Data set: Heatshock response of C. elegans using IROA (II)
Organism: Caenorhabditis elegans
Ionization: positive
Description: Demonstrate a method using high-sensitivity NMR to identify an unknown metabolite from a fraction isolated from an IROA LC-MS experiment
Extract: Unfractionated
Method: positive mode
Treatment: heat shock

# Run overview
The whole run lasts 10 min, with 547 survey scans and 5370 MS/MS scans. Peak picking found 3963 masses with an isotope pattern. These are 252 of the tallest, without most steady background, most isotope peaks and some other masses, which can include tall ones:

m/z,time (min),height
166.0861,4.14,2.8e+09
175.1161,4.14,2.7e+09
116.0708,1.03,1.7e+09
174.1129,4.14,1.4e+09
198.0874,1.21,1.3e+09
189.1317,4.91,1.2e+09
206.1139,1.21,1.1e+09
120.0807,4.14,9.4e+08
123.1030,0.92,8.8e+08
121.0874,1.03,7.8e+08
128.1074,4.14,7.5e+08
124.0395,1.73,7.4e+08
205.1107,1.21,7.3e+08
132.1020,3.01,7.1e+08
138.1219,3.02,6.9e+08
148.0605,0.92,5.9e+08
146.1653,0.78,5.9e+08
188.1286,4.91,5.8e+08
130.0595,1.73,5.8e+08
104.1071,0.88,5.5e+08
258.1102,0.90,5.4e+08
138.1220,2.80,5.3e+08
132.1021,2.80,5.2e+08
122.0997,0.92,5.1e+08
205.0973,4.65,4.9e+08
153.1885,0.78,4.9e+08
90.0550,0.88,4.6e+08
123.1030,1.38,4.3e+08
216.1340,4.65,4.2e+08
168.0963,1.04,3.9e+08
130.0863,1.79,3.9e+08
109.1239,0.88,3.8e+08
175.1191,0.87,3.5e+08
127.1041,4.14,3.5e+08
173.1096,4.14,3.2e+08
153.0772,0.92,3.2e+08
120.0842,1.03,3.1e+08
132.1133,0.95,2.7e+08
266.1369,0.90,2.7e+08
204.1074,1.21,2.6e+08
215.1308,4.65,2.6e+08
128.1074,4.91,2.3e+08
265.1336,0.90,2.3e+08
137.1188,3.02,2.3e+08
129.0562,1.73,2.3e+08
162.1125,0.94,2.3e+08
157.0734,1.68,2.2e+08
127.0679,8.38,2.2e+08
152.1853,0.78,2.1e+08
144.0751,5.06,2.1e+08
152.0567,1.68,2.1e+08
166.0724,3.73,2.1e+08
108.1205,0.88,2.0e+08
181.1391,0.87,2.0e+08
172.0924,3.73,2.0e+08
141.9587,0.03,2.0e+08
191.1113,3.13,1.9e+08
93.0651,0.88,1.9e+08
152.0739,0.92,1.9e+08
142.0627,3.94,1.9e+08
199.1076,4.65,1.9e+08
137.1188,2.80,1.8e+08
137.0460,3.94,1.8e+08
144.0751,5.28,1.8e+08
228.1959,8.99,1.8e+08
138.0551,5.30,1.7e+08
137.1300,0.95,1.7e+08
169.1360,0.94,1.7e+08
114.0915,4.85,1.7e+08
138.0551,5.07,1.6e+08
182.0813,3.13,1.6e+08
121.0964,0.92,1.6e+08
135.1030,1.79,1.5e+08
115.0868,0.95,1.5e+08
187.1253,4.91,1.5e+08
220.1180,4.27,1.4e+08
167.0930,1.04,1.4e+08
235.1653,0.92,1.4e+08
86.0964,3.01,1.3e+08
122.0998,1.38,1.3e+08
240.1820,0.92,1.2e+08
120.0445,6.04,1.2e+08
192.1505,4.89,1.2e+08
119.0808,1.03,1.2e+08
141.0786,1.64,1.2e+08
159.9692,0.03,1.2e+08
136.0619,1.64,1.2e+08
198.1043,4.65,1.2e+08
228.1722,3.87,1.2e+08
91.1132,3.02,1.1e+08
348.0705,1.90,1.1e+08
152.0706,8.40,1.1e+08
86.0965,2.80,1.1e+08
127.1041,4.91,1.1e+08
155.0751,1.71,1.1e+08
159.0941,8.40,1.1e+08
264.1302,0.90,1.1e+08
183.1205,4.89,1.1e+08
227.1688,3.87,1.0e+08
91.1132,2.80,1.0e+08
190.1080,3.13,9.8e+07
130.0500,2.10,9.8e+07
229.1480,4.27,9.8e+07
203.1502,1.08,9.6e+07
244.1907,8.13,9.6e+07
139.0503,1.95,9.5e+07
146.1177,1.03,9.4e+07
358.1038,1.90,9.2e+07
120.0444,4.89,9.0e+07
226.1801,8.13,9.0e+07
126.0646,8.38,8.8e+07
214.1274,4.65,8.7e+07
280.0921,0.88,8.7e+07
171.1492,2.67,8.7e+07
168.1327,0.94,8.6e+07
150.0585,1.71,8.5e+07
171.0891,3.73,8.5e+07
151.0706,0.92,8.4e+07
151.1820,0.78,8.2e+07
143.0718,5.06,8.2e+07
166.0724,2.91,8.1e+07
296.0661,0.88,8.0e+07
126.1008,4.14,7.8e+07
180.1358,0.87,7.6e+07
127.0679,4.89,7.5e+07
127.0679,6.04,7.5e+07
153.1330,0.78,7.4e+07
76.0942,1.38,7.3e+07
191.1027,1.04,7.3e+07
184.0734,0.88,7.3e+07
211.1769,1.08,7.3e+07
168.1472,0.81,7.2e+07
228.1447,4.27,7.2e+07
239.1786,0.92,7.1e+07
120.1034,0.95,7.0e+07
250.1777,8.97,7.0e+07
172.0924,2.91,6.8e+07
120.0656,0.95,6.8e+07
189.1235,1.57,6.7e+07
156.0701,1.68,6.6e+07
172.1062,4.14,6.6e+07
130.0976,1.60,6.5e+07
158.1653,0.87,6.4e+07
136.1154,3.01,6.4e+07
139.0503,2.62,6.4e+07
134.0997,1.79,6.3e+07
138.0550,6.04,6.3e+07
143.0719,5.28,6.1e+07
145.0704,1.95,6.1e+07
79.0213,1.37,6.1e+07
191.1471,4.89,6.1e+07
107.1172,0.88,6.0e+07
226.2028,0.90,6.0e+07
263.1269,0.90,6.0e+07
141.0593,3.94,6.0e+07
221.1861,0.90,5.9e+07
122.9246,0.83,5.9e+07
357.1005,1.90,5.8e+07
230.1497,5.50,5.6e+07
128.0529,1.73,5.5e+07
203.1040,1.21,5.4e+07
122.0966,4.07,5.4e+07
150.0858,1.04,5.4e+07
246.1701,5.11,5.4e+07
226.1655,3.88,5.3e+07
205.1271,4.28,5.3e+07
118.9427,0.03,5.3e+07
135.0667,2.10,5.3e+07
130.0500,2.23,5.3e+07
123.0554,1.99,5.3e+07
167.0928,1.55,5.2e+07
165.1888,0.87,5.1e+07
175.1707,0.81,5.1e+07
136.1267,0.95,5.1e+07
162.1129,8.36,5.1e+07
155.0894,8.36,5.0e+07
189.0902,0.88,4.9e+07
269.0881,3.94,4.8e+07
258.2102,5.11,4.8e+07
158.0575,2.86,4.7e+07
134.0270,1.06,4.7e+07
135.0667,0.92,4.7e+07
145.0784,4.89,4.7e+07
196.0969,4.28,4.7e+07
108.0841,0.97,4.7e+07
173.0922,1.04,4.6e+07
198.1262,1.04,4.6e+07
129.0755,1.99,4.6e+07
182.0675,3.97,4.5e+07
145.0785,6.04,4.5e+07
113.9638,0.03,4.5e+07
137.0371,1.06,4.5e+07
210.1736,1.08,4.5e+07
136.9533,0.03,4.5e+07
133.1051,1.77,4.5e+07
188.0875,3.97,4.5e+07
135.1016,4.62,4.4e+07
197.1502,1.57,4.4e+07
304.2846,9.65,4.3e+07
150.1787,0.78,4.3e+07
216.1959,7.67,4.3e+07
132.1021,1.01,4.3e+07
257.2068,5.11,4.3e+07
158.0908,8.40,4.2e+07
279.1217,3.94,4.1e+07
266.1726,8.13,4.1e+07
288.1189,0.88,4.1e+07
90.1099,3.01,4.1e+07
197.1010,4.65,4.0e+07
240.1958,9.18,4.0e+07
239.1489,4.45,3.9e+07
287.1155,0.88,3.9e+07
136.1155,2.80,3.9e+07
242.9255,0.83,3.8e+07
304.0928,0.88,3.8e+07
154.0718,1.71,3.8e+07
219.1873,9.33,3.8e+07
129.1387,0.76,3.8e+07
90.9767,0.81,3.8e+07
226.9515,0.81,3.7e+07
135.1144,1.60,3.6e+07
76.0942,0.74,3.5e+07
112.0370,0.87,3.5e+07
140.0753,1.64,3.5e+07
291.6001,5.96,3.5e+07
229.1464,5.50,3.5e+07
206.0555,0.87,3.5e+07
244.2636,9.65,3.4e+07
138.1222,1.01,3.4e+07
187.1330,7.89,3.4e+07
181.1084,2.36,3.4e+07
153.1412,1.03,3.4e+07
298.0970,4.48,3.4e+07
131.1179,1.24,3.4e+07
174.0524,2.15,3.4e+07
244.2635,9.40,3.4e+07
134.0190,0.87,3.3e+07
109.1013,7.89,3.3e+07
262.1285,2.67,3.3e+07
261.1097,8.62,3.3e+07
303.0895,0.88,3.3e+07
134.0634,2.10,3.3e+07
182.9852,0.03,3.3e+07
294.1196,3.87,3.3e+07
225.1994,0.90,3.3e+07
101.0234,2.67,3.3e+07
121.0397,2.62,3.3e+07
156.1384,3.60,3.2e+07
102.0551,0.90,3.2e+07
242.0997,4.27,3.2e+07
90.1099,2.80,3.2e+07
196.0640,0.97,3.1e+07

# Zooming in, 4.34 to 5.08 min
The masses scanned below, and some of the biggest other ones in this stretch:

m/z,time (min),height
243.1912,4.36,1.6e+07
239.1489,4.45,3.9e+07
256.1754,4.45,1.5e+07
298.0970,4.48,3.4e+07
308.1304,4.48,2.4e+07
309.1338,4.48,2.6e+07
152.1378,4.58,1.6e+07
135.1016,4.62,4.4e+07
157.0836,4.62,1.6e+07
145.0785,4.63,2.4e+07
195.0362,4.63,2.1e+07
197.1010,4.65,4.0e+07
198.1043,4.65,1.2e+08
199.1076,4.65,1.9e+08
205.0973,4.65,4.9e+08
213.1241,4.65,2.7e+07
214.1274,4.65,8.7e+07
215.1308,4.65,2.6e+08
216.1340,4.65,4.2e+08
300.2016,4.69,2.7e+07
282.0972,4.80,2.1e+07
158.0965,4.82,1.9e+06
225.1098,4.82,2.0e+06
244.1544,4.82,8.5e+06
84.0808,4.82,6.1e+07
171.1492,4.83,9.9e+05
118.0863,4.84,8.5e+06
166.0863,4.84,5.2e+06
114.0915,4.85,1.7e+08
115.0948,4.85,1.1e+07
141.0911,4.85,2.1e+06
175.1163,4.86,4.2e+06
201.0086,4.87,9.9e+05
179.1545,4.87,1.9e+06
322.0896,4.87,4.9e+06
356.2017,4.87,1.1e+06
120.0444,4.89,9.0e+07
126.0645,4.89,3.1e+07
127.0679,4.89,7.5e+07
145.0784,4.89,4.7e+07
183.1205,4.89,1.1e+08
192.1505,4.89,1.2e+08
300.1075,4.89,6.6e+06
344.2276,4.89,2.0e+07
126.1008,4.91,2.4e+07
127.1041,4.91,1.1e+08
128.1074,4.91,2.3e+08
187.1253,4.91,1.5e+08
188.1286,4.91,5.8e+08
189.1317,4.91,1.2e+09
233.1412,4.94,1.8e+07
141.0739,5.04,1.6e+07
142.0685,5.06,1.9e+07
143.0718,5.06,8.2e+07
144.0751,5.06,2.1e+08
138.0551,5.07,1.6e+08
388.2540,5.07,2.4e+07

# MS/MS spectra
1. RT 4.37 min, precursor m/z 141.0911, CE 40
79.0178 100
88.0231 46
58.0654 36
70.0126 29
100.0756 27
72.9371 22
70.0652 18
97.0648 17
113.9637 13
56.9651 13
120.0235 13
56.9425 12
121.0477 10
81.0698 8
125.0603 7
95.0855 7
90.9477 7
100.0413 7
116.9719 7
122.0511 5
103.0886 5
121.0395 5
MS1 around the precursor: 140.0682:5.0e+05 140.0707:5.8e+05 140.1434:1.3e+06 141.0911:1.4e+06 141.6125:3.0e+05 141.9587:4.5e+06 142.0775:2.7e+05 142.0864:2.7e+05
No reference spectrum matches. Formula: undetermined. By mass alone: 100.0756 C5H10NO+, 97.0648 C6H9O+, 95.0855 C7H11+, 81.0698 C6H9+, 70.0652 C4H8N+. The spectrum may be mixed.

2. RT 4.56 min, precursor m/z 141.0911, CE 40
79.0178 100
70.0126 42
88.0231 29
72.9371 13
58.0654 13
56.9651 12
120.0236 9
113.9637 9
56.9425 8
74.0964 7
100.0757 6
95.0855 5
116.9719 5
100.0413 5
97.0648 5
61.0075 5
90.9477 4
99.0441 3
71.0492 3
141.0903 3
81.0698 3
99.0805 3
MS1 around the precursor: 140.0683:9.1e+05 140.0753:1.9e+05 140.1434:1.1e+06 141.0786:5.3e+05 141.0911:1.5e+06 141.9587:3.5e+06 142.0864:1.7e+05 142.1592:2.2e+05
Ion C8H13O2+, likely [M+H]+ of C8H12O2; structure open. The spectrum may be mixed.

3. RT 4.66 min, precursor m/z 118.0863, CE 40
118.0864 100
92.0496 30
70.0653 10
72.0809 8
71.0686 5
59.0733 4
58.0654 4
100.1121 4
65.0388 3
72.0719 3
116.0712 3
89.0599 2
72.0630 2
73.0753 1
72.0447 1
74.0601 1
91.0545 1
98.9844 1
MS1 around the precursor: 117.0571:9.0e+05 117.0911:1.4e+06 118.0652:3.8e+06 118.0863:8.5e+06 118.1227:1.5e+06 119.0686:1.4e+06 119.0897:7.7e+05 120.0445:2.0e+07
The ion is C5H12NO2+.

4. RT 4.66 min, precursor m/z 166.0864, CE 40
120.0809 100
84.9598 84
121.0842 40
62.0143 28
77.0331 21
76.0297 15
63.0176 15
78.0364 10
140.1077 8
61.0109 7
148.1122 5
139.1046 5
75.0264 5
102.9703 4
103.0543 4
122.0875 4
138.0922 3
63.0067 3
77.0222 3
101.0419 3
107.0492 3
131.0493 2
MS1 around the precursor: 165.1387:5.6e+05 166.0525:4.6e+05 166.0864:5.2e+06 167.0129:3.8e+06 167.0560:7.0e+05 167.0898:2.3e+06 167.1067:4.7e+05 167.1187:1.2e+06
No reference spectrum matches. Formula: undetermined. Neutral losses: CH2O2 to 120.0809. By mass alone: 120.0809 C8H10N+.

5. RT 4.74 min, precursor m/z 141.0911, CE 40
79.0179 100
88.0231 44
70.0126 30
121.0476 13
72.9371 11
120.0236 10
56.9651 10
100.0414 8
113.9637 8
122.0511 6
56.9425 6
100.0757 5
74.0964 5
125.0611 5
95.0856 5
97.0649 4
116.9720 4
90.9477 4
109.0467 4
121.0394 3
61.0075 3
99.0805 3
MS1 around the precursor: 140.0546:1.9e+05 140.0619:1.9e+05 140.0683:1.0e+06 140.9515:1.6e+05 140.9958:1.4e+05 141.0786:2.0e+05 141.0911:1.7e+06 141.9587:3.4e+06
Ion C8H13O2+, likely [M+H]+ of C8H12O2; structure open.
Peak assignments: m/z 79.0179 C5H3O+; m/z 95.0856 C7H11+ (CH2O2 lost); m/z 97.0649 C6H9O+ (C2H4O lost)
Chance of each structure for C8H12O2 [M+H]+: 2E,5-Hexadienyl acetate, C=CCC=CCOC(C)=O (13%); other (87%)

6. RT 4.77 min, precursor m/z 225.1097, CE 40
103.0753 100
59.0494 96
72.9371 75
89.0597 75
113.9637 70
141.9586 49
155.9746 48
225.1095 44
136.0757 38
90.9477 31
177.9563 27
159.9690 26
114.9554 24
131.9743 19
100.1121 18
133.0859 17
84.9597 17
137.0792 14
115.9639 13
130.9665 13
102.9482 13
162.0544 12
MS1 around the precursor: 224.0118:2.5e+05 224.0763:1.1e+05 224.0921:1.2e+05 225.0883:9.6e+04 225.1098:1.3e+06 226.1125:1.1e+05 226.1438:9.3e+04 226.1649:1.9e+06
Ion formula probably C10H18NaO4+. This spectrum alone may not be enough to confirm it. Much of the strong signal is not assigned to this ion.

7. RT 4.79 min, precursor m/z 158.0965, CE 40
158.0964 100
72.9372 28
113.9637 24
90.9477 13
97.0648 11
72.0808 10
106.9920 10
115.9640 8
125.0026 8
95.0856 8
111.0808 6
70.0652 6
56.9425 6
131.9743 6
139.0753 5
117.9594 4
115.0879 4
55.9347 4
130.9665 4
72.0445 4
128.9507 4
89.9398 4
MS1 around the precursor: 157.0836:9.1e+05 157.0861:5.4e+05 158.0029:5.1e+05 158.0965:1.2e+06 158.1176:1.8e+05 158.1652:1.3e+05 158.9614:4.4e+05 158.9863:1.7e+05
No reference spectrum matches. Formula: undetermined.

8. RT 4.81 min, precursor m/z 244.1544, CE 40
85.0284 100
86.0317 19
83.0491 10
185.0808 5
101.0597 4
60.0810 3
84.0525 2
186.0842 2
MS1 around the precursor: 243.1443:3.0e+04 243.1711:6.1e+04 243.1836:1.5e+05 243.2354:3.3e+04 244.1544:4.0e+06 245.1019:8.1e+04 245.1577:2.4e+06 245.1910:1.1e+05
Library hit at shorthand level: CAR 5:1 | C12H22NO4 | [M]+. Double-bond position and branching are not determined.
Peak assignments: m/z 60.0810 C3H10N+ (C9H12O4 lost); m/z 83.0491 C5H7O+ (C7H15NO3 lost); m/z 85.0284 C4H5O2+ (C8H17NO2 lost); m/z 101.0597 C5H9O2+ (C7H13NO2 lost); m/z 185.0808 C9H13O4+ (C3H9N lost)

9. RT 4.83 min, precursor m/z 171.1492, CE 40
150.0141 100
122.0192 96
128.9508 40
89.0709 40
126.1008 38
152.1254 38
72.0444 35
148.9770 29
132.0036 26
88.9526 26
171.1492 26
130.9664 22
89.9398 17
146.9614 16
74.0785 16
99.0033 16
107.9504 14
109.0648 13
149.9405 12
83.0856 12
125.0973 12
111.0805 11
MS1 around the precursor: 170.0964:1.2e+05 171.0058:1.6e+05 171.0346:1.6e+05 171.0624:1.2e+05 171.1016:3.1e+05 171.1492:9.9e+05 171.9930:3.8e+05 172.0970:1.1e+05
Ion formula probably C9H19N2O+. This spectrum alone may not be enough to confirm it. Much of the strong signal is not assigned to this ion. The spectrum may be mixed.

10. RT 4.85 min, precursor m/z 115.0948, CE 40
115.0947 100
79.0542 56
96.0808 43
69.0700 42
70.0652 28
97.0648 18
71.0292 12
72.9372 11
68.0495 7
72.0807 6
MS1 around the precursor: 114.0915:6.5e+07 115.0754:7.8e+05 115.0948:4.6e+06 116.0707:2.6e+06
The ion is C6H12NO+. What was isolated is the M+1 isotope of that ion.

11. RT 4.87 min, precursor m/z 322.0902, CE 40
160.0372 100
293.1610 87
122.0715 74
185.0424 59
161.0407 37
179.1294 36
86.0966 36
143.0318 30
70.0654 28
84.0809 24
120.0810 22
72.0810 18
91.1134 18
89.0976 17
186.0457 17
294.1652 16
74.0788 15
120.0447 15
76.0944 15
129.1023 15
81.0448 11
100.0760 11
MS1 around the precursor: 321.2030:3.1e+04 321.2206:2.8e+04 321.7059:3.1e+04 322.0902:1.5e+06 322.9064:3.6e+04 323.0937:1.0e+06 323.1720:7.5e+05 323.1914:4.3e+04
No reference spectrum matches. Formula: undetermined. Neutral losses: C6H10O5 to 160.0372. By mass alone: 129.1023 C6H13N2O+, 122.0715 C6H8N3+, 120.0810 C8H10N+, 100.0760 C5H10NO+, 86.0966 C5H12N+, 84.0809 C5H10N+, 81.0448 C4H5N2+, 72.0810 C4H10N+, 70.0654 C4H8N+.

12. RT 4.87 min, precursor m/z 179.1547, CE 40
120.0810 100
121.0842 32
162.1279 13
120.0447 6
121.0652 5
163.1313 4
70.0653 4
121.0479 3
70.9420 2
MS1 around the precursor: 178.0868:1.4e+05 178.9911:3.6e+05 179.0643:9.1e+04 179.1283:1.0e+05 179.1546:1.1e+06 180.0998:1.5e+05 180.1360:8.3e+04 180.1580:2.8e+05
Ion formula probably C11H19N2+. This spectrum alone may not be enough to confirm it.
Peak assignments: m/z 120.0810 C8H10N+ (C3H9N lost); m/z 162.1279 C11H16N+ (NH3 lost)

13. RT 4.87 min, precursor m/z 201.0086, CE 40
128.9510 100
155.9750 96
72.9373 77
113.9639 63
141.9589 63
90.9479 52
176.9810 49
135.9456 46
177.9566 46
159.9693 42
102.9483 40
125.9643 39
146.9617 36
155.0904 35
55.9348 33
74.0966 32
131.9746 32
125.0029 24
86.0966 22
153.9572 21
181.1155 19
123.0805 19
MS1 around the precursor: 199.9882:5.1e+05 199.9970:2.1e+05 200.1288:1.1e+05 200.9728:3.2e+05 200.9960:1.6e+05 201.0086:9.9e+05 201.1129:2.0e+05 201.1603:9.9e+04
Reads as inorganic or metal-containing ion.

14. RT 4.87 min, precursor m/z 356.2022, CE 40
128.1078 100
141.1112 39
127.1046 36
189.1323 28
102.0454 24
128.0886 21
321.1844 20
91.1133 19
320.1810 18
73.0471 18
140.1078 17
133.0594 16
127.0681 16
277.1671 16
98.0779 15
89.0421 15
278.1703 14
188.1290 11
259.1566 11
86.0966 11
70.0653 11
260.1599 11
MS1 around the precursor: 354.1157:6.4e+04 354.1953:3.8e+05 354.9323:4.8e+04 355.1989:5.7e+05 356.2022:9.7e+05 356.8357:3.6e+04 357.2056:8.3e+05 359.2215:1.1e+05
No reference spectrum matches. Formula: undetermined. Neutral losses: 2 H2O to 320.1810. By mass alone: 86.0966 C5H12N+, 70.0653 C4H8N+.

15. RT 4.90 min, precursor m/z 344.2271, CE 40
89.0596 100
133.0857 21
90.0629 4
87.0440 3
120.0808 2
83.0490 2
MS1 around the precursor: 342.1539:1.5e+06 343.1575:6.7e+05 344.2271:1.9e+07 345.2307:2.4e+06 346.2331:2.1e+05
C14H30O8, seen as [M+NH4]+; assigned to heptaethylene glycol, OCCOCCOCCOCCOCCOCCOCCO. Class: Organooxygen compounds.
Peak assignments: m/z 89.0596 C4H9O2+ from *CCOCCO; m/z 133.0857 C6H13O3+ from *CCOCCOCCO
Chance of each structure for C14H30O8 [M+NH4]+: heptaethylene glycol, OCCOCCOCCOCCOCCOCCOCCO (92%); other (8%)

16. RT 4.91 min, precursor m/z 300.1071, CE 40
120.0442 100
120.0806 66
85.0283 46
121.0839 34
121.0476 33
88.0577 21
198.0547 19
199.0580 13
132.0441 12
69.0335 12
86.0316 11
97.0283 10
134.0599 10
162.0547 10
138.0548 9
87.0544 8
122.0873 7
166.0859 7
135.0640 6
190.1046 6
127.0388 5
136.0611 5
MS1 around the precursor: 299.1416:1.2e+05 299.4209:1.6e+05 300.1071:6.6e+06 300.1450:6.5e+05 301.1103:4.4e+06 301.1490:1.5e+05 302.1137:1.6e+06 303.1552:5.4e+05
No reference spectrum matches. Formula: undetermined. Neutral losses: C6H12O6 to 120.0442, C8H13NO5 to 97.0283. By mass alone: 138.0548 C7H8NO2+, 132.0441 C8H6NO+, 120.0806 C8H10N+, 97.0283 C5H5O2+, 85.0283 C4H5O2+, 69.0335 C4H5O+.

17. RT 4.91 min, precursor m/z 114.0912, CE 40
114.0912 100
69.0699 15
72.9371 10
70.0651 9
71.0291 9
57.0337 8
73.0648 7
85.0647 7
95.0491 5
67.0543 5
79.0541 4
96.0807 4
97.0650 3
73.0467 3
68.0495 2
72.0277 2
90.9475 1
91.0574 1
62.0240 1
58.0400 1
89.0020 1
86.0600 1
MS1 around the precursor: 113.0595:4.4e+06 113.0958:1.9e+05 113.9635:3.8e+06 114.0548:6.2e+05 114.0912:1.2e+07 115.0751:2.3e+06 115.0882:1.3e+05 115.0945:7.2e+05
The ion is C6H12NO+.
Peak assignments: m/z 57.0337 C3H5O+ (C3H7N lost); m/z 67.0543 C5H7+ (CH5NO lost); m/z 68.0495 C4H6N+ (C2H6O lost); m/z 69.0699 C5H9+ (CH3NO lost); m/z 70.0651 C4H8N+ (C2H4O lost); m/z 73.0648 C4H9O+ (C2H3N lost); m/z 79.0541 C6H7+ (H2O + NH3 lost); m/z 85.0647 C5H9O+ (CH3N lost); m/z 86.0600 C4H8NO+ (C2H4 lost); m/z 96.0807 C6H10N+ (H2O lost); m/z 97.0650 C6H9O+ (NH3 lost); m/z 114.0912 C6H12NO+ (precursor)
Chance of each structure: Caprolactam, OC1=NCCCCC1 as [M+H]+ (24%); Aminocaproic acid, NCCCCCC(=O)O as [M+H-H2O]+ (10%); other (66%)

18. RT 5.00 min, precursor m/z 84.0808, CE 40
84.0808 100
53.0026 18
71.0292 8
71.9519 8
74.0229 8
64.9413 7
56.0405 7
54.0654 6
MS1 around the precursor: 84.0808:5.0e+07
Ion formula probably C5H10N+. Possibly formed in the source.

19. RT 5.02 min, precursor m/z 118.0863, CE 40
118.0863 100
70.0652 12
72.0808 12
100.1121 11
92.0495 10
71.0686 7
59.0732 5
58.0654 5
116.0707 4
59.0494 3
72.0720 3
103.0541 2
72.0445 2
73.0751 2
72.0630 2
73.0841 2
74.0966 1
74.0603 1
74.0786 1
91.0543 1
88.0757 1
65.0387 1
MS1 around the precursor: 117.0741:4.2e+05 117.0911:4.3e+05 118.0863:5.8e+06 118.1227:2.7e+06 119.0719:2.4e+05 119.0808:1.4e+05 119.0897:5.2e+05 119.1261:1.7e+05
The ion is C5H12NO2+. Possibly formed in the source.

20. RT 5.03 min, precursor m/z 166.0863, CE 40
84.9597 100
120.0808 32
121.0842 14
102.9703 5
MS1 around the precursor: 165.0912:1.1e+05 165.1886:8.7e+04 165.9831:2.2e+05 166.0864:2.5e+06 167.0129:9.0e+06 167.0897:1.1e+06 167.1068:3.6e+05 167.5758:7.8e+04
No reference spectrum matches. Formula: undetermined. Neutral losses: CH2O2 to 120.0808. By mass alone: 120.0808 C8H10N+.

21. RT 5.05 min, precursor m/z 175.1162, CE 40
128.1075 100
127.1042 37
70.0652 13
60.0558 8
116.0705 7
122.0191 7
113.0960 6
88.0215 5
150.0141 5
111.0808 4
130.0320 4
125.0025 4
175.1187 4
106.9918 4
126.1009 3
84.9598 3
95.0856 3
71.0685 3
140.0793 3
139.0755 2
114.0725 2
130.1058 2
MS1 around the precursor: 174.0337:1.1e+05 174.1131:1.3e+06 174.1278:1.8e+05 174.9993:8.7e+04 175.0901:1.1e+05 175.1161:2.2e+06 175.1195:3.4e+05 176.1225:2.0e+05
Ion C8H16NO3+, likely [M+H]+ of C8H15NO3; structure open. What was isolated is the M+1 isotope of that ion.

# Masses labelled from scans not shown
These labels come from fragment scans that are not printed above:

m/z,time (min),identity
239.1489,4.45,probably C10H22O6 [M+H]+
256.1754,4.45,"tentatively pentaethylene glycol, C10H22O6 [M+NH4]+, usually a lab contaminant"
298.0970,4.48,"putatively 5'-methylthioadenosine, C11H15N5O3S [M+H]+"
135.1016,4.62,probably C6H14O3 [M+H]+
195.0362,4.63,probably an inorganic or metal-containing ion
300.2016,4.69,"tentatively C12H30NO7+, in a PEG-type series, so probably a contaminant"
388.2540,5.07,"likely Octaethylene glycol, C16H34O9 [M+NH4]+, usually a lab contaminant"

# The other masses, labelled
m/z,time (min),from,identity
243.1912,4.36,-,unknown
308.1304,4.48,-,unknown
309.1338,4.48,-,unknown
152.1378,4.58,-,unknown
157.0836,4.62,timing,probably [M+Na]+ of the molecule that gives 135.1016 (C6H14O3)
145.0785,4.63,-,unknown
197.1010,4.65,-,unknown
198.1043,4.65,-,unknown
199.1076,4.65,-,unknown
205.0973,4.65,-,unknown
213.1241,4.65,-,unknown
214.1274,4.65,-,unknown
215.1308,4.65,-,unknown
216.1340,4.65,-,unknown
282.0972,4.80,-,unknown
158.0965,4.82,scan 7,unknown
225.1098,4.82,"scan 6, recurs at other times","tentatively C10H18NaO4+ (the spectrum may be mixed) (perhaps background, or a peak's tail)"
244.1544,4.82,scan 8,"putatively CAR 5:1, C12H22NO4 [M]+"
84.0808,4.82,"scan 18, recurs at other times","tentatively C5H10N+ (perhaps background, or a peak's tail)"
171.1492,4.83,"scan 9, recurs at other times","tentatively C9H19N2O+ (the spectrum may be mixed) (perhaps background, or a peak's tail)"
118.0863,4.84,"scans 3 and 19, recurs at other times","probably C5H12NO2+ (perhaps background, or a peak's tail)"
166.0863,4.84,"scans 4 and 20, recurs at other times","unknown (perhaps background, or a peak's tail)"
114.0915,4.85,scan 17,C6H12NO+
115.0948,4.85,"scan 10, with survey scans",probably an isotope peak of 114.0915
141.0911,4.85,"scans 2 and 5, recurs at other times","probably C8H12O2 [M+H]+ (the spectrum may be mixed) (perhaps background, or a peak's tail)"
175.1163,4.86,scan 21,perhaps an isotope peak of C8H16NO3+
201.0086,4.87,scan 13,probably an inorganic or metal-containing ion
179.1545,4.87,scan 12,tentatively C11H19N2+
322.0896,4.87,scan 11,unknown
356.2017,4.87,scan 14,unknown
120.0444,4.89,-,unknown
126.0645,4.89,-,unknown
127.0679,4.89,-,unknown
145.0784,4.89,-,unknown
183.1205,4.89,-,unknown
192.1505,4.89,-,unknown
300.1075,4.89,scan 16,unknown
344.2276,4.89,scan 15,"heptaethylene glycol, C14H30O8 [M+NH4]+, usually a lab contaminant"
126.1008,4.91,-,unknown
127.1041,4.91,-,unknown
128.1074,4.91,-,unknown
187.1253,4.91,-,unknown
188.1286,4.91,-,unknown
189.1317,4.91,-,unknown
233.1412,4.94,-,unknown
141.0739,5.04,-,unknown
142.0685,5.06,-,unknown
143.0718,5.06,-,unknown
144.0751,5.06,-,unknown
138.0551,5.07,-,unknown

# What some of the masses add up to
- At 4.62 min, 2 masses probably come from one molecule, C6H14O3: 135.1016 [M+H]+ and 157.0836 [M+Na]+.